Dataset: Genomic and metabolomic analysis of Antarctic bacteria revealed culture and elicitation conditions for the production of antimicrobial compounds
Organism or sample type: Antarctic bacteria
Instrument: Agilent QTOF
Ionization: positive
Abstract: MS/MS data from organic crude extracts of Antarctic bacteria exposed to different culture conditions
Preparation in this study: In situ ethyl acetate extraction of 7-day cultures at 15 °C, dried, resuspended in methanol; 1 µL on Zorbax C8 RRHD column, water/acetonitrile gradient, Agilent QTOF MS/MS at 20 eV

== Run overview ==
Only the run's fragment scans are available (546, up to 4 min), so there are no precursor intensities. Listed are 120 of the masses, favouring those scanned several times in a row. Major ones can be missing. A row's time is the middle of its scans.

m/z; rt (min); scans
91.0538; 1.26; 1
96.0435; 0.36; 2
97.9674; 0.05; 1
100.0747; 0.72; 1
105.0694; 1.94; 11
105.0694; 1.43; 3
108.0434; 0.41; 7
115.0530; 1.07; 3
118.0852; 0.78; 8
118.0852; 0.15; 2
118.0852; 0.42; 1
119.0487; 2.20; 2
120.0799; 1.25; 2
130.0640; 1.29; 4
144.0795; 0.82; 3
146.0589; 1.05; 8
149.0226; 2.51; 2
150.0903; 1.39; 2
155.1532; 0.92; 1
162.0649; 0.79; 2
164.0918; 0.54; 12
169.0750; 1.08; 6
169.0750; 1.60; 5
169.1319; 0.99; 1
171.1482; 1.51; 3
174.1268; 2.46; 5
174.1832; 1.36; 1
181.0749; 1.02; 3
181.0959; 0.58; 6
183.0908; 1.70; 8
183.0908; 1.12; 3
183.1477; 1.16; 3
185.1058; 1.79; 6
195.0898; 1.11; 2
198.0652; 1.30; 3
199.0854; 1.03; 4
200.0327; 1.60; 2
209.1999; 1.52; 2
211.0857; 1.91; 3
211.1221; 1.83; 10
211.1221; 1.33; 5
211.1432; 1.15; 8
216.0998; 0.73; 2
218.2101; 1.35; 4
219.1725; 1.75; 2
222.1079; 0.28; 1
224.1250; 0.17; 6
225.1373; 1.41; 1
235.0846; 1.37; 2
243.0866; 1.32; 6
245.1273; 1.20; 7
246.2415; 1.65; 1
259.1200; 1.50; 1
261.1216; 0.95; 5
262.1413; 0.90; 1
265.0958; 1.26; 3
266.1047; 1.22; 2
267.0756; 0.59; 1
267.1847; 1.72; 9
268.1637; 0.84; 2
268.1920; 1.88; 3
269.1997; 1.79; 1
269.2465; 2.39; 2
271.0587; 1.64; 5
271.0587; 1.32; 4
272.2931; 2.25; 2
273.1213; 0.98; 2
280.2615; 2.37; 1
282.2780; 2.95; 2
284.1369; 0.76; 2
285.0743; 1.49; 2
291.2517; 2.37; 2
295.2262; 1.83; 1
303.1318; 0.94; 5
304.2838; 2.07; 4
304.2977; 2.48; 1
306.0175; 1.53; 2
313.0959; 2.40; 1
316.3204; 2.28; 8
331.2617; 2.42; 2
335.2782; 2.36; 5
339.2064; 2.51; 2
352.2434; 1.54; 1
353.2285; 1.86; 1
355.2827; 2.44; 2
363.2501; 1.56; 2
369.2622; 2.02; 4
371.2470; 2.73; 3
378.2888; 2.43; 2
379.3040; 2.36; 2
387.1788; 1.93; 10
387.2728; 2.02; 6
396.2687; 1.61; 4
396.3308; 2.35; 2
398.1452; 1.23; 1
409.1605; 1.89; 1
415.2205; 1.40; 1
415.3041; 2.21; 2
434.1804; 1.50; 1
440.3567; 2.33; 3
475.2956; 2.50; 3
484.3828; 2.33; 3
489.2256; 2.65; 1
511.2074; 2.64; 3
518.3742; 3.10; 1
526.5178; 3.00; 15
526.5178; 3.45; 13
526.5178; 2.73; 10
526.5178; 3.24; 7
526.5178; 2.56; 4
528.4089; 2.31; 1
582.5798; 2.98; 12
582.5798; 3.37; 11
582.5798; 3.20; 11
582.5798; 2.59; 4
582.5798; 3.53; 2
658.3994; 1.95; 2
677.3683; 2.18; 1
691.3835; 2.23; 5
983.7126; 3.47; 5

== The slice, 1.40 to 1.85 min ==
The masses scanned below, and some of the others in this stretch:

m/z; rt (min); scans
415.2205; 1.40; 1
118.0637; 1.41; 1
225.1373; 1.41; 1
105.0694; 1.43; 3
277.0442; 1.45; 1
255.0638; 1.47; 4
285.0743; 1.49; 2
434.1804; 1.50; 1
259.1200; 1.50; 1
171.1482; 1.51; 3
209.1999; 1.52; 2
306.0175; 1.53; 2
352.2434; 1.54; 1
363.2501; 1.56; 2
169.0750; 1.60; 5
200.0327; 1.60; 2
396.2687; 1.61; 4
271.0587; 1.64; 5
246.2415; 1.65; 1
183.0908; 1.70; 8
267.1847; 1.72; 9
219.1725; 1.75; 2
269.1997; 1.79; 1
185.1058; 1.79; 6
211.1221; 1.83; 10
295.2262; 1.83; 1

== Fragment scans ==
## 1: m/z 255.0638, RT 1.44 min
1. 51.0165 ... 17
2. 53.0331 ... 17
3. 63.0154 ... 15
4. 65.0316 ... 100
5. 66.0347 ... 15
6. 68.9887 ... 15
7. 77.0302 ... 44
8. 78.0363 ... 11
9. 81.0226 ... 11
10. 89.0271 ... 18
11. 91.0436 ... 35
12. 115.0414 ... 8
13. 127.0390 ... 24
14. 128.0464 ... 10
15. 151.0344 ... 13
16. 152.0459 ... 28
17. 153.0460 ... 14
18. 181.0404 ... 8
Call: Ion formula probably C15H11O4+. A better scan would help confirm this. Some main peaks are unassigned, so the spectrum may be mixed.

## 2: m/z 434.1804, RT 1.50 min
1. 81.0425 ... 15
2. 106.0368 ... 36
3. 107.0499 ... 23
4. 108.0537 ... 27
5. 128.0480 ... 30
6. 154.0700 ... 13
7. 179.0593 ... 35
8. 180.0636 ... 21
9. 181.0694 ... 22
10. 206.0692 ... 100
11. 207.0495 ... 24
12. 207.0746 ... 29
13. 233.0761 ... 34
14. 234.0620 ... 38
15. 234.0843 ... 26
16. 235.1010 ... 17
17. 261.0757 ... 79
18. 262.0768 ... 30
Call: No formula scored well. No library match.

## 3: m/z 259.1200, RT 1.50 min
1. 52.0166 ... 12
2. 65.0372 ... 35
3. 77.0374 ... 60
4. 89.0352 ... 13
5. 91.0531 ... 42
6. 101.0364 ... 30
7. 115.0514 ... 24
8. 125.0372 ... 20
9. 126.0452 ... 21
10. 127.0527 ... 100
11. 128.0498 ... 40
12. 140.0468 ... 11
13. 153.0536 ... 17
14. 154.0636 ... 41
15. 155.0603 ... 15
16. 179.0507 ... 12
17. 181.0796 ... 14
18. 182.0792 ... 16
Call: Likely formula C18H14N2 ([M+H]+, ion C18H15N2+). A better scan would help confirm this.
Candidates for C18H14N2 [M+H]+, with the chance of each:
- 1-benzyl-9H-pyrido[3,4-b]indole, c1ccc(Cc2nccc3c2[nH]c2ccccc23)cc1 0.07
- Marinoquinoline C, c1ccc(Cc2nc3ccccc3c3cc[nH]c23)cc1 0.03
- something else 0.90
Peak assignments:
- m/z 52.0166 C3H2N+
- m/z 65.0372 C5H5+
- m/z 77.0374 C6H5+
- m/z 91.0531 C7H7+
- m/z 127.0527 C10H7+
- m/z 128.0498 C9H6N+
- m/z 154.0636 C11H8N+
- m/z 155.0603 C10H7N2+

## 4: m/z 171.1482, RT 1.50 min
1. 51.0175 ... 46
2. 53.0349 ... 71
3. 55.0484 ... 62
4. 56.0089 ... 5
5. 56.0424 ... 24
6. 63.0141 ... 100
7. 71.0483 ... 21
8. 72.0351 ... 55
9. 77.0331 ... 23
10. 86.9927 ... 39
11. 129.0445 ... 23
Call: Composition C9H19N2O+; not identified further. A better scan would help confirm this. Some main peaks are unassigned, so the spectrum may be mixed.

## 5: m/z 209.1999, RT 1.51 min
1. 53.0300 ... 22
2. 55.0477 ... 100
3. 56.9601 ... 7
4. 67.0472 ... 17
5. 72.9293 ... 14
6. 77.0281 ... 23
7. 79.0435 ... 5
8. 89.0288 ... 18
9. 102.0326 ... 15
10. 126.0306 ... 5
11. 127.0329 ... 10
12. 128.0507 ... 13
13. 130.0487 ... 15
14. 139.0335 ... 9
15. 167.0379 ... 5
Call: Ion formula probably C13H25N2+. A better scan would help confirm this. Some main peaks are unassigned, so the spectrum may be mixed.

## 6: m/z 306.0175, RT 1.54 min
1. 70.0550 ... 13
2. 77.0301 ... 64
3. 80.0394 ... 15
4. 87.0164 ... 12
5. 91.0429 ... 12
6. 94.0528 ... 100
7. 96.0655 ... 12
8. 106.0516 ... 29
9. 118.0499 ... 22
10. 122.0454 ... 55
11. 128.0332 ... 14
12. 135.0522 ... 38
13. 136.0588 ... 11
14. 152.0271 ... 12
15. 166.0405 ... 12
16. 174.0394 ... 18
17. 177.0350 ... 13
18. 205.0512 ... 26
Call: No formula scored well. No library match.

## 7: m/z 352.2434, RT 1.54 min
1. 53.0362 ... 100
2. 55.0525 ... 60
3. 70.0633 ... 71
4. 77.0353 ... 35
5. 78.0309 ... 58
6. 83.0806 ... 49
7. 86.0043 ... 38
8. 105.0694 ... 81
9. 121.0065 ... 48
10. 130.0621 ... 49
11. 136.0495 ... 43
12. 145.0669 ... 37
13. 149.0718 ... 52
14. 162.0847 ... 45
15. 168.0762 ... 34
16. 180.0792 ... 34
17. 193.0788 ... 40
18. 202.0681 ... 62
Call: Low-mass fragments fit 70.0633 C4H8N+, 55.0525 C4H7+. Commonly read as 70.0633 (proline immonium), though other structures fit. No formula scored well. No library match.

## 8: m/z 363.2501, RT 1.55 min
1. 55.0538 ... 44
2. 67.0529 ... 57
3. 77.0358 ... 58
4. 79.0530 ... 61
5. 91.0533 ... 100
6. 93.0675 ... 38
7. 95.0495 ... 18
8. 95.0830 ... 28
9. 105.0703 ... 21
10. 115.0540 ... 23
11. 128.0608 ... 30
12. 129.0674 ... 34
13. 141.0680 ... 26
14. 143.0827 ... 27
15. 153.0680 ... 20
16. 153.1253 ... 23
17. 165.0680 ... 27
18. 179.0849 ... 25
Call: Likely formula C22H34O4 ([M+H]+, ion C22H35O4+).
Peak assignments:
- m/z 55.0538 C4H7+
- m/z 67.0529 C5H7+
- m/z 79.0530 C6H7+
- m/z 91.0533 C7H7+
- m/z 95.0495 C6H7O+
- m/z 105.0703 C8H9+
- m/z 115.0540 C9H7+
- m/z 141.0680 C11H9+
- m/z 153.0680 C12H9+
- m/z 153.1253 C10H17O+
- m/z 165.0680 C13H9+
- m/z 179.0849 C14H11+

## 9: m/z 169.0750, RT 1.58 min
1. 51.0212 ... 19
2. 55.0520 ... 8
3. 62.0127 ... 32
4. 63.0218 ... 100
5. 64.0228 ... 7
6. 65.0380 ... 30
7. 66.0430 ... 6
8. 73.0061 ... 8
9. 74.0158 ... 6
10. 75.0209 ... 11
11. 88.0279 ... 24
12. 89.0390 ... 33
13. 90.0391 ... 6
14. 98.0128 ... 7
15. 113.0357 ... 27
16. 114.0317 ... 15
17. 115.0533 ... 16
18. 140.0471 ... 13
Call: Likely formula C11H8N2 ([M+H]+, ion C11H9N2+). A better scan would help confirm this.
Candidates for C11H8N2 [M+H]+, with the chance of each:
- Norharman, c1ccc2c(c1)[nH]c1cnccc12 0.18
- C1=Cc2c[nH]c3cccc(c23)C=N1 0.07
- something else 0.75
Peak assignments:
- m/z 51.0212 C4H3+
- m/z 63.0218 C5H3+
- m/z 65.0380 C5H5+
- m/z 89.0390 C7H5+
- m/z 115.0533 C9H7+

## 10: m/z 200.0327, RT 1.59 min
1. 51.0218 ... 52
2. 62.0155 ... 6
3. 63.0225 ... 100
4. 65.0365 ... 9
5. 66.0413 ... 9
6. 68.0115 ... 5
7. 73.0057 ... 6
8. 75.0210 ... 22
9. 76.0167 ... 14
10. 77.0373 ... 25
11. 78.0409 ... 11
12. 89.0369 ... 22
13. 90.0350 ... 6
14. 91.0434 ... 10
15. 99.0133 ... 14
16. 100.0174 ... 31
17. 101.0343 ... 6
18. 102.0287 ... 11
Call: Likely formula C11H5NO3 ([M+H]+, ion C11H6NO3+).
Candidates for C11H5NO3 [M+H]+, with the chance of each:
- benzo[f][1,2]benzoxazole-4,9-dione, O=C1c2ccccc2C(=O)c2oncc21 0.33
- benzo[f][1,3]benzoxazole-4,9-dione, O=C1c2ccccc2C(=O)c2ocnc21 0.11
- furo[3,2-g]quinoline-4,9-dione, O=C1c2cccnc2C(=O)c2occc21 0.06
- something else 0.50
Peak assignments:
- m/z 63.0225 C5H3+
- m/z 68.0115 C3H2NO+

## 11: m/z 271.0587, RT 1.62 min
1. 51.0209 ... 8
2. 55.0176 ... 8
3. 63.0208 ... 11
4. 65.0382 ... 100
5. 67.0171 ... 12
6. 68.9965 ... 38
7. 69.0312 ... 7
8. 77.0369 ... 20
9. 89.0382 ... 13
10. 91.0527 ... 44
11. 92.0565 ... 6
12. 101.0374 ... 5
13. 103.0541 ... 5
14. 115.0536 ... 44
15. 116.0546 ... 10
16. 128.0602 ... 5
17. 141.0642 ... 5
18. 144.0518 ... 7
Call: Composition C15H11O5+; not identified further.
Peak assignments:
- m/z 55.0176 C3H3O+
- m/z 65.0382 C5H5+
- m/z 67.0171 C4H3O+
- m/z 68.9965 C3HO2+
- m/z 77.0369 C6H5+
- m/z 89.0382 C7H5+
- m/z 91.0527 C7H7+
- m/z 101.0374 C8H5+
- m/z 103.0541 C8H7+
- m/z 115.0536 C9H7+

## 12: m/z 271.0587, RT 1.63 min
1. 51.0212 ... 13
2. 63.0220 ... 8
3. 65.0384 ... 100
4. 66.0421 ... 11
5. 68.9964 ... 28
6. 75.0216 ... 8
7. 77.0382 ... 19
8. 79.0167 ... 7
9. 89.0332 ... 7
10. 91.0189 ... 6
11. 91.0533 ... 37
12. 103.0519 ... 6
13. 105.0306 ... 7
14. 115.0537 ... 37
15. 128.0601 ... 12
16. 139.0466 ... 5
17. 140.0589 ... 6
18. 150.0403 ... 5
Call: Composition C15H11O5+; not identified further.
Peak assignments:
- m/z 51.0212 C4H3+
- m/z 63.0220 C5H3+
- m/z 65.0384 C5H5+
- m/z 68.9964 C3HO2+
- m/z 77.0382 C6H5+
- m/z 79.0167 C5H3O+
- m/z 91.0533 C7H7+
- m/z 115.0537 C9H7+

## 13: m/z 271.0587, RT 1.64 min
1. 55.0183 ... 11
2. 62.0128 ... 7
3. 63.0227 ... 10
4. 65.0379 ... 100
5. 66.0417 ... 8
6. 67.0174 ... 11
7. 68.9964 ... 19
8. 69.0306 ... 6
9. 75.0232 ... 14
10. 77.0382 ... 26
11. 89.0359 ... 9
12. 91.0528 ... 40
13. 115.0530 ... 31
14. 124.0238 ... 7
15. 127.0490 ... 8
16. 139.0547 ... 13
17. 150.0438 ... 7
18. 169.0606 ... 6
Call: Composition C15H11O5+; not identified further.
Peak assignments:
- m/z 55.0183 C3H3O+
- m/z 63.0227 C5H3+
- m/z 65.0379 C5H5+
- m/z 67.0174 C4H3O+
- m/z 68.9964 C3HO2+
- m/z 77.0382 C6H5+
- m/z 91.0528 C7H7+
- m/z 115.0530 C9H7+
- m/z 139.0547 C11H7+

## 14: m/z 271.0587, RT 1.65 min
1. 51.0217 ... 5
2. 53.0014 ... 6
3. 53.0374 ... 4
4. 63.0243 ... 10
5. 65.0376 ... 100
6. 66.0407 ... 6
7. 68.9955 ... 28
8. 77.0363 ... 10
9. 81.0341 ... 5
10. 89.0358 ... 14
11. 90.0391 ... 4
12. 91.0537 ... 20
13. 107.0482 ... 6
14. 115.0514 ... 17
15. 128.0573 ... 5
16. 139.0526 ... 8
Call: Composition C15H11O5+; not identified further.
Peak assignments:
- m/z 51.0217 C4H3+
- m/z 53.0014 C3HO+
- m/z 53.0374 C4H5+
- m/z 63.0243 C5H3+
- m/z 65.0376 C5H5+
- m/z 68.9955 C3HO2+
- m/z 81.0341 C5H5O+
- m/z 91.0537 C7H7+
- m/z 107.0482 C7H7O+
- m/z 139.0526 C11H7+

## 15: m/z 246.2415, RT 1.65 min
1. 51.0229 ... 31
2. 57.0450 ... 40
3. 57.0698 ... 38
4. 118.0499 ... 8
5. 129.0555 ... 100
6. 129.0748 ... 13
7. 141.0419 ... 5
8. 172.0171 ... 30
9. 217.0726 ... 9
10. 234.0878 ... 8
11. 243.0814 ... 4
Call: Composition C14H32NO2+; not identified further. A better scan would help confirm this. Some main peaks are unassigned, so the spectrum may be mixed.

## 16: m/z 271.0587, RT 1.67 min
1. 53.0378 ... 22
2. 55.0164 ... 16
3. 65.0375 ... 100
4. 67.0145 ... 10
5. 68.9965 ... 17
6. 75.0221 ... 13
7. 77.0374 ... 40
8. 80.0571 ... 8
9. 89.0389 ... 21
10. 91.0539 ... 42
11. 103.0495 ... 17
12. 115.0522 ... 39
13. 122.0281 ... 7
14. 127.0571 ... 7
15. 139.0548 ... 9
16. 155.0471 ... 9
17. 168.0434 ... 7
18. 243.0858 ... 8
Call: Composition C15H11O5+; not identified further.
Peak assignments:
- m/z 53.0378 C4H5+
- m/z 55.0164 C3H3O+
- m/z 65.0375 C5H5+
- m/z 68.9965 C3HO2+
- m/z 77.0374 C6H5+
- m/z 89.0389 C7H5+
- m/z 91.0539 C7H7+
- m/z 139.0548 C11H7+
- m/z 155.0471 C11H7O+

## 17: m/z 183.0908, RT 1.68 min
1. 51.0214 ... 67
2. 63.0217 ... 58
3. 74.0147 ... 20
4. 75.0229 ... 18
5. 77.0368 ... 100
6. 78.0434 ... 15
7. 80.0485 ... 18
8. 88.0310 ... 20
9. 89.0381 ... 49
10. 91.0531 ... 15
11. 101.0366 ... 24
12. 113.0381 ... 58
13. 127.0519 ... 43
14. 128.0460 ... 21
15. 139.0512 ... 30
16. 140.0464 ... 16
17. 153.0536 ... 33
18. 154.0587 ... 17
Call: Likely formula C12H10N2 ([M+H]+, ion C12H11N2+).
Candidates for C12H10N2 [M+H]+, with the chance of each:
- 5,10-dihydrophenazine, c1ccc2c(c1)Nc1ccccc1N2 0.07
- 9H-carbazol-3-amine, Nc1ccc2[nH]c3ccccc3c2c1 0.05
- something else 0.88
Peak assignments:
- m/z 51.0214 C4H3+
- m/z 63.0217 C5H3+
- m/z 77.0368 C6H5+
- m/z 80.0485 C5H6N+
- m/z 89.0381 C7H5+
- m/z 91.0531 C7H7+
- m/z 101.0366 C8H5+
- m/z 113.0381 C9H5+

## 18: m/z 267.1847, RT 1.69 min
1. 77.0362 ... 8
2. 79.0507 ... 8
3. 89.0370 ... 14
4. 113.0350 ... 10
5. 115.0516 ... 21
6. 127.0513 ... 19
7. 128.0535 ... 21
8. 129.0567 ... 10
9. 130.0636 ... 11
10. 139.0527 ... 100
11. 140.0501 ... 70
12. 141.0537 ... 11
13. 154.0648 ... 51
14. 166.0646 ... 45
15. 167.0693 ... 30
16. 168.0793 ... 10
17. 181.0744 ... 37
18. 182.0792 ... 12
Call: Likely calcium adduct ion: CaC14H29NO+.

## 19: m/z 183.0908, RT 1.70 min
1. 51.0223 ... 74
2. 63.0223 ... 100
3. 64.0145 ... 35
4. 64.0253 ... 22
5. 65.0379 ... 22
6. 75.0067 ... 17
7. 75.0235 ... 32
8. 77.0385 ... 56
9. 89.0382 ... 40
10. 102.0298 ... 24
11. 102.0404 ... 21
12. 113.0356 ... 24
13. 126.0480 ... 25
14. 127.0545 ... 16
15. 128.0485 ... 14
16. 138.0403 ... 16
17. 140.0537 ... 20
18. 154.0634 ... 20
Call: Likely formula C12H10N2 ([M+H]+, ion C12H11N2+).
Candidates for C12H10N2 [M+H]+, with the chance of each:
- 5,10-dihydrophenazine, c1ccc2c(c1)Nc1ccccc1N2 0.07
- 9H-carbazol-3-amine, Nc1ccc2[nH]c3ccccc3c2c1 0.05
- something else 0.88
Peak assignments:
- m/z 51.0223 C4H3+
- m/z 63.0223 C5H3+
- m/z 65.0379 C5H5+
- m/z 77.0385 C6H5+
- m/z 89.0382 C7H5+
- m/z 127.0545 C10H7+
- m/z 128.0485 C9H6N+
- m/z 154.0634 C11H8N+

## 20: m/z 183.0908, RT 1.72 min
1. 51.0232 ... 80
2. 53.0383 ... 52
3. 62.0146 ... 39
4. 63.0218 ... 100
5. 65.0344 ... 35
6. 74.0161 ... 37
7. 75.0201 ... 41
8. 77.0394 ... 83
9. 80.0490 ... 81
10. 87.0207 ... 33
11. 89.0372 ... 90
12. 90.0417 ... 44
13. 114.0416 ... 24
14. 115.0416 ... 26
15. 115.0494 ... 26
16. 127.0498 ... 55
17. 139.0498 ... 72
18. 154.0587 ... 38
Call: Likely formula C12H10N2 ([M+H]+, ion C12H11N2+).
Candidates for C12H10N2 [M+H]+, with the chance of each:
- 5,10-dihydrophenazine, c1ccc2c(c1)Nc1ccccc1N2 0.07
- 9H-carbazol-3-amine, Nc1ccc2[nH]c3ccccc3c2c1 0.05
- something else 0.88
Peak assignments:
- m/z 51.0232 C4H3+
- m/z 53.0383 C4H5+
- m/z 63.0218 C5H3+
- m/z 77.0394 C6H5+
- m/z 80.0490 C5H6N+
- m/z 89.0372 C7H5+

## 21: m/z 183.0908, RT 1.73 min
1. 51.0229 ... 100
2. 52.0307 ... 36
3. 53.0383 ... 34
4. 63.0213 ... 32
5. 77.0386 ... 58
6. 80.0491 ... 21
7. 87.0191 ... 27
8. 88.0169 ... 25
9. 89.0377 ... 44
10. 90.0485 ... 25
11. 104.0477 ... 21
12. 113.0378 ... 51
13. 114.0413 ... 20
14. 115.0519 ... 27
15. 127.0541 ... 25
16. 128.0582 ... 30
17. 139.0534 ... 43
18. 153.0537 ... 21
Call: Likely formula C12H10N2 ([M+H]+, ion C12H11N2+).
Peak assignments:
- m/z 51.0229 C4H3+
- m/z 53.0383 C4H5+
- m/z 63.0213 C5H3+
- m/z 77.0386 C6H5+
- m/z 80.0491 C5H6N+
- m/z 89.0377 C7H5+
- m/z 104.0477 C7H6N+
- m/z 113.0378 C9H5+
- m/z 127.0541 C10H7+
- m/z 139.0534 C11H7+

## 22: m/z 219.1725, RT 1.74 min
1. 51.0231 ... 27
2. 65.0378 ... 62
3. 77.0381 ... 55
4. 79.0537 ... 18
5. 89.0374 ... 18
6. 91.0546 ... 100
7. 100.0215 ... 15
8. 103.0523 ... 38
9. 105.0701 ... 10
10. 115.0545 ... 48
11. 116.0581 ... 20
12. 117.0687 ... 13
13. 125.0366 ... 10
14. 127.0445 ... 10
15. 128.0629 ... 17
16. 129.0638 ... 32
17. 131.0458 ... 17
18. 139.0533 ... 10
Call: Composition C15H23O+; not identified further.
Peak assignments:
- m/z 51.0231 C4H3+
- m/z 65.0378 C5H5+
- m/z 77.0381 C6H5+
- m/z 79.0537 C6H7+
- m/z 89.0374 C7H5+
- m/z 91.0546 C7H7+
- m/z 103.0523 C8H7+
- m/z 105.0701 C8H9+
- m/z 115.0545 C9H7+
- m/z 117.0687 C9H9+

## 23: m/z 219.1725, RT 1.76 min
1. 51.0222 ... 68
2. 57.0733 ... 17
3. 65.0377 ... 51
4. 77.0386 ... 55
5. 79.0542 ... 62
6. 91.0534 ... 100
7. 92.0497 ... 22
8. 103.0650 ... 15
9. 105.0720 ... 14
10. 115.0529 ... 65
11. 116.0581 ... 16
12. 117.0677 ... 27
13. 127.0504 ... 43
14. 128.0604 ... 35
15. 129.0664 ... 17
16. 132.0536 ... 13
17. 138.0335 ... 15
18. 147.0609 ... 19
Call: Likely formula C15H22O ([M+H]+, ion C15H23O+). A better scan would help confirm this.
Peak assignments:
- m/z 51.0222 C4H3+
- m/z 65.0377 C5H5+
- m/z 77.0386 C6H5+
- m/z 79.0542 C6H7+
- m/z 91.0534 C7H7+
- m/z 115.0529 C9H7+

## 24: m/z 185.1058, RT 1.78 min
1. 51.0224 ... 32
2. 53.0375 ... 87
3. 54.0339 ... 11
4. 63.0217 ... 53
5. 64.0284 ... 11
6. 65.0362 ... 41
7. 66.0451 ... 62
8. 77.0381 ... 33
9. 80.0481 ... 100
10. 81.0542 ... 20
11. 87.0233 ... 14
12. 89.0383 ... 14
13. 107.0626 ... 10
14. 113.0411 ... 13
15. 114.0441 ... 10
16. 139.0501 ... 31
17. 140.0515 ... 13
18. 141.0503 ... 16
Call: Likely formula C12H12N2 ([M+H]+, ion C12H13N2+).
Peak assignments:
- m/z 51.0224 C4H3+
- m/z 53.0375 C4H5+
- m/z 54.0339 C3H4N+
- m/z 63.0217 C5H3+
- m/z 77.0381 C6H5+
- m/z 80.0481 C5H6N+
- m/z 89.0383 C7H5+

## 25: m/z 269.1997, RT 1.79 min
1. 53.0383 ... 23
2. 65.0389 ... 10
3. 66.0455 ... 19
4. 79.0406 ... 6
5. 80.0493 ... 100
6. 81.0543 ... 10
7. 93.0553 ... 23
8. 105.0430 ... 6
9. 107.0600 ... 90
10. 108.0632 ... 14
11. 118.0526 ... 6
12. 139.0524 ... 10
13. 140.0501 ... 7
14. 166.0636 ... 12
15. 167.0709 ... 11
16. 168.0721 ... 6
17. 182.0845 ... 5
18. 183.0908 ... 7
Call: Likely 6PPD, CC(C)CC(C)Nc1ccc(Nc2ccccc2)cc1 (C18H24N2, [M+H]+). Likely class: Organonitrogen compounds.
Candidates for C18H24N2 [M+H]+, with the chance of each:
- 6PPD, CC(C)CC(C)Nc1ccc(Nc2ccccc2)cc1 0.89
- 4-N-hexan-2-yl-1-N-phenylbenzene-1,4-diamine, CCCCC(C)Nc1ccc(Nc2ccccc2)cc1 0.04
- something else 0.07
Peak assignments:
- m/z 53.0383 C4H5+
- m/z 65.0389 C5H5+
- m/z 80.0493 C5H6N+
- m/z 105.0430 C6H5N2+
- m/z 107.0600 C6H7N2+
- m/z 139.0524 C11H7+
- m/z 140.0501 C10H6N+
- m/z 183.0908 C12H11N2+

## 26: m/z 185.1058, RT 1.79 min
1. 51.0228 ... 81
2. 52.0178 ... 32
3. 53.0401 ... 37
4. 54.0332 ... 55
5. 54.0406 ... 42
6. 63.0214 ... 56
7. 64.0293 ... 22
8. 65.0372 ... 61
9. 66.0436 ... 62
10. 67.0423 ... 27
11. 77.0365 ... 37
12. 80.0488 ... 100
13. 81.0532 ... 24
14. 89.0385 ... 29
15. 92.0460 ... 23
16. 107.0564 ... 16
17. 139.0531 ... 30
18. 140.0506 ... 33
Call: Likely formula C12H12N2 ([M+H]+, ion C12H13N2+).
Peak assignments:
- m/z 51.0228 C4H3+
- m/z 52.0178 C3H2N+
- m/z 54.0332 C3H4N+
- m/z 63.0214 C5H3+
- m/z 65.0372 C5H5+
- m/z 80.0488 C5H6N+
- m/z 89.0385 C7H5+
- m/z 139.0531 C11H7+
- m/z 140.0506 C10H6N+

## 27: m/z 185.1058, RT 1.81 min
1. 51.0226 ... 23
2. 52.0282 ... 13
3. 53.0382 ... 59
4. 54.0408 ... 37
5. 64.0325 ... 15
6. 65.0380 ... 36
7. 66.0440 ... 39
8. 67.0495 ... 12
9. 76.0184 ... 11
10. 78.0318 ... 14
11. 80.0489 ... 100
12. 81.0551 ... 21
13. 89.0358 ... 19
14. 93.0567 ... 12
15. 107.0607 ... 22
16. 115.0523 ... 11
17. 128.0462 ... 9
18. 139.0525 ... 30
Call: Likely formula C12H12N2 ([M+H]+, ion C12H13N2+).
Peak assignments:
- m/z 51.0226 C4H3+
- m/z 53.0382 C4H5+
- m/z 65.0380 C5H5+
- m/z 80.0489 C5H6N+
- m/z 107.0607 C6H7N2+
- m/z 115.0523 C9H7+
- m/z 139.0525 C11H7+

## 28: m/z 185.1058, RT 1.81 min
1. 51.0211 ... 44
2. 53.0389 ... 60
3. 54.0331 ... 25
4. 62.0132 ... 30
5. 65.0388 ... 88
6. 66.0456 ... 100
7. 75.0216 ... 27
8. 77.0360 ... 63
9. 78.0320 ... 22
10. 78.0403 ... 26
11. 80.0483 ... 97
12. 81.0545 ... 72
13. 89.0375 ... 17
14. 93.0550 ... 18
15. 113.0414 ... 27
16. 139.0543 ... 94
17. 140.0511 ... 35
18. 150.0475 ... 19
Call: Likely formula C12H12N2 ([M+H]+, ion C12H13N2+).
Peak assignments:
- m/z 53.0389 C4H5+
- m/z 54.0331 C3H4N+
- m/z 65.0388 C5H5+
- m/z 78.0320 C5H4N+
- m/z 80.0483 C5H6N+
- m/z 89.0375 C7H5+
- m/z 139.0543 C11H7+

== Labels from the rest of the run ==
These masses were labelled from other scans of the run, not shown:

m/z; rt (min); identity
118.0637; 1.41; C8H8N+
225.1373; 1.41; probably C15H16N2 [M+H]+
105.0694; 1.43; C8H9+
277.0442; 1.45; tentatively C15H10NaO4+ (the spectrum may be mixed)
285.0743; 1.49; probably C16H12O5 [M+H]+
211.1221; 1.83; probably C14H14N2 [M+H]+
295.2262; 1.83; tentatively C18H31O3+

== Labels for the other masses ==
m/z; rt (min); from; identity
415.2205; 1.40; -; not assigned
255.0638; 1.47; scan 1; tentatively C15H11O4+ (the spectrum may be mixed)
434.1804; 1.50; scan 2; not assigned
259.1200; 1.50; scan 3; probably C18H14N2 [M+H]+
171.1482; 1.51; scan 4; probably C9H19N2O+ (the spectrum may be mixed)
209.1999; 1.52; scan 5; tentatively C13H25N2+ (the spectrum may be mixed)
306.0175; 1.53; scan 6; not assigned
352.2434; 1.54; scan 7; not assigned
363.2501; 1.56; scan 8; probably C22H34O4 [M+H]+
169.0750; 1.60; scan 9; probably C11H8N2 [M+H]+
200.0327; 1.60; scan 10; probably C11H5NO3 [M+H]+
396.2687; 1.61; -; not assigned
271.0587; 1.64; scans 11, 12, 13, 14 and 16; C15H11O5+
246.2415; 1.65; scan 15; probably C14H32NO2+ (the spectrum may be mixed)
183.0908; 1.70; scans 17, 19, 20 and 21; probably C12H10N2 [M+H]+
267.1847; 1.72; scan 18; probably a calcium adduct ion
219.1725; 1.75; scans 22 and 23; probably C15H22O [M+H]+
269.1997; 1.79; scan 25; likely 6PPD, C18H24N2 [M+H]+, usually a lab contaminant
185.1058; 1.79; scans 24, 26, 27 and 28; probably C12H12N2 [M+H]+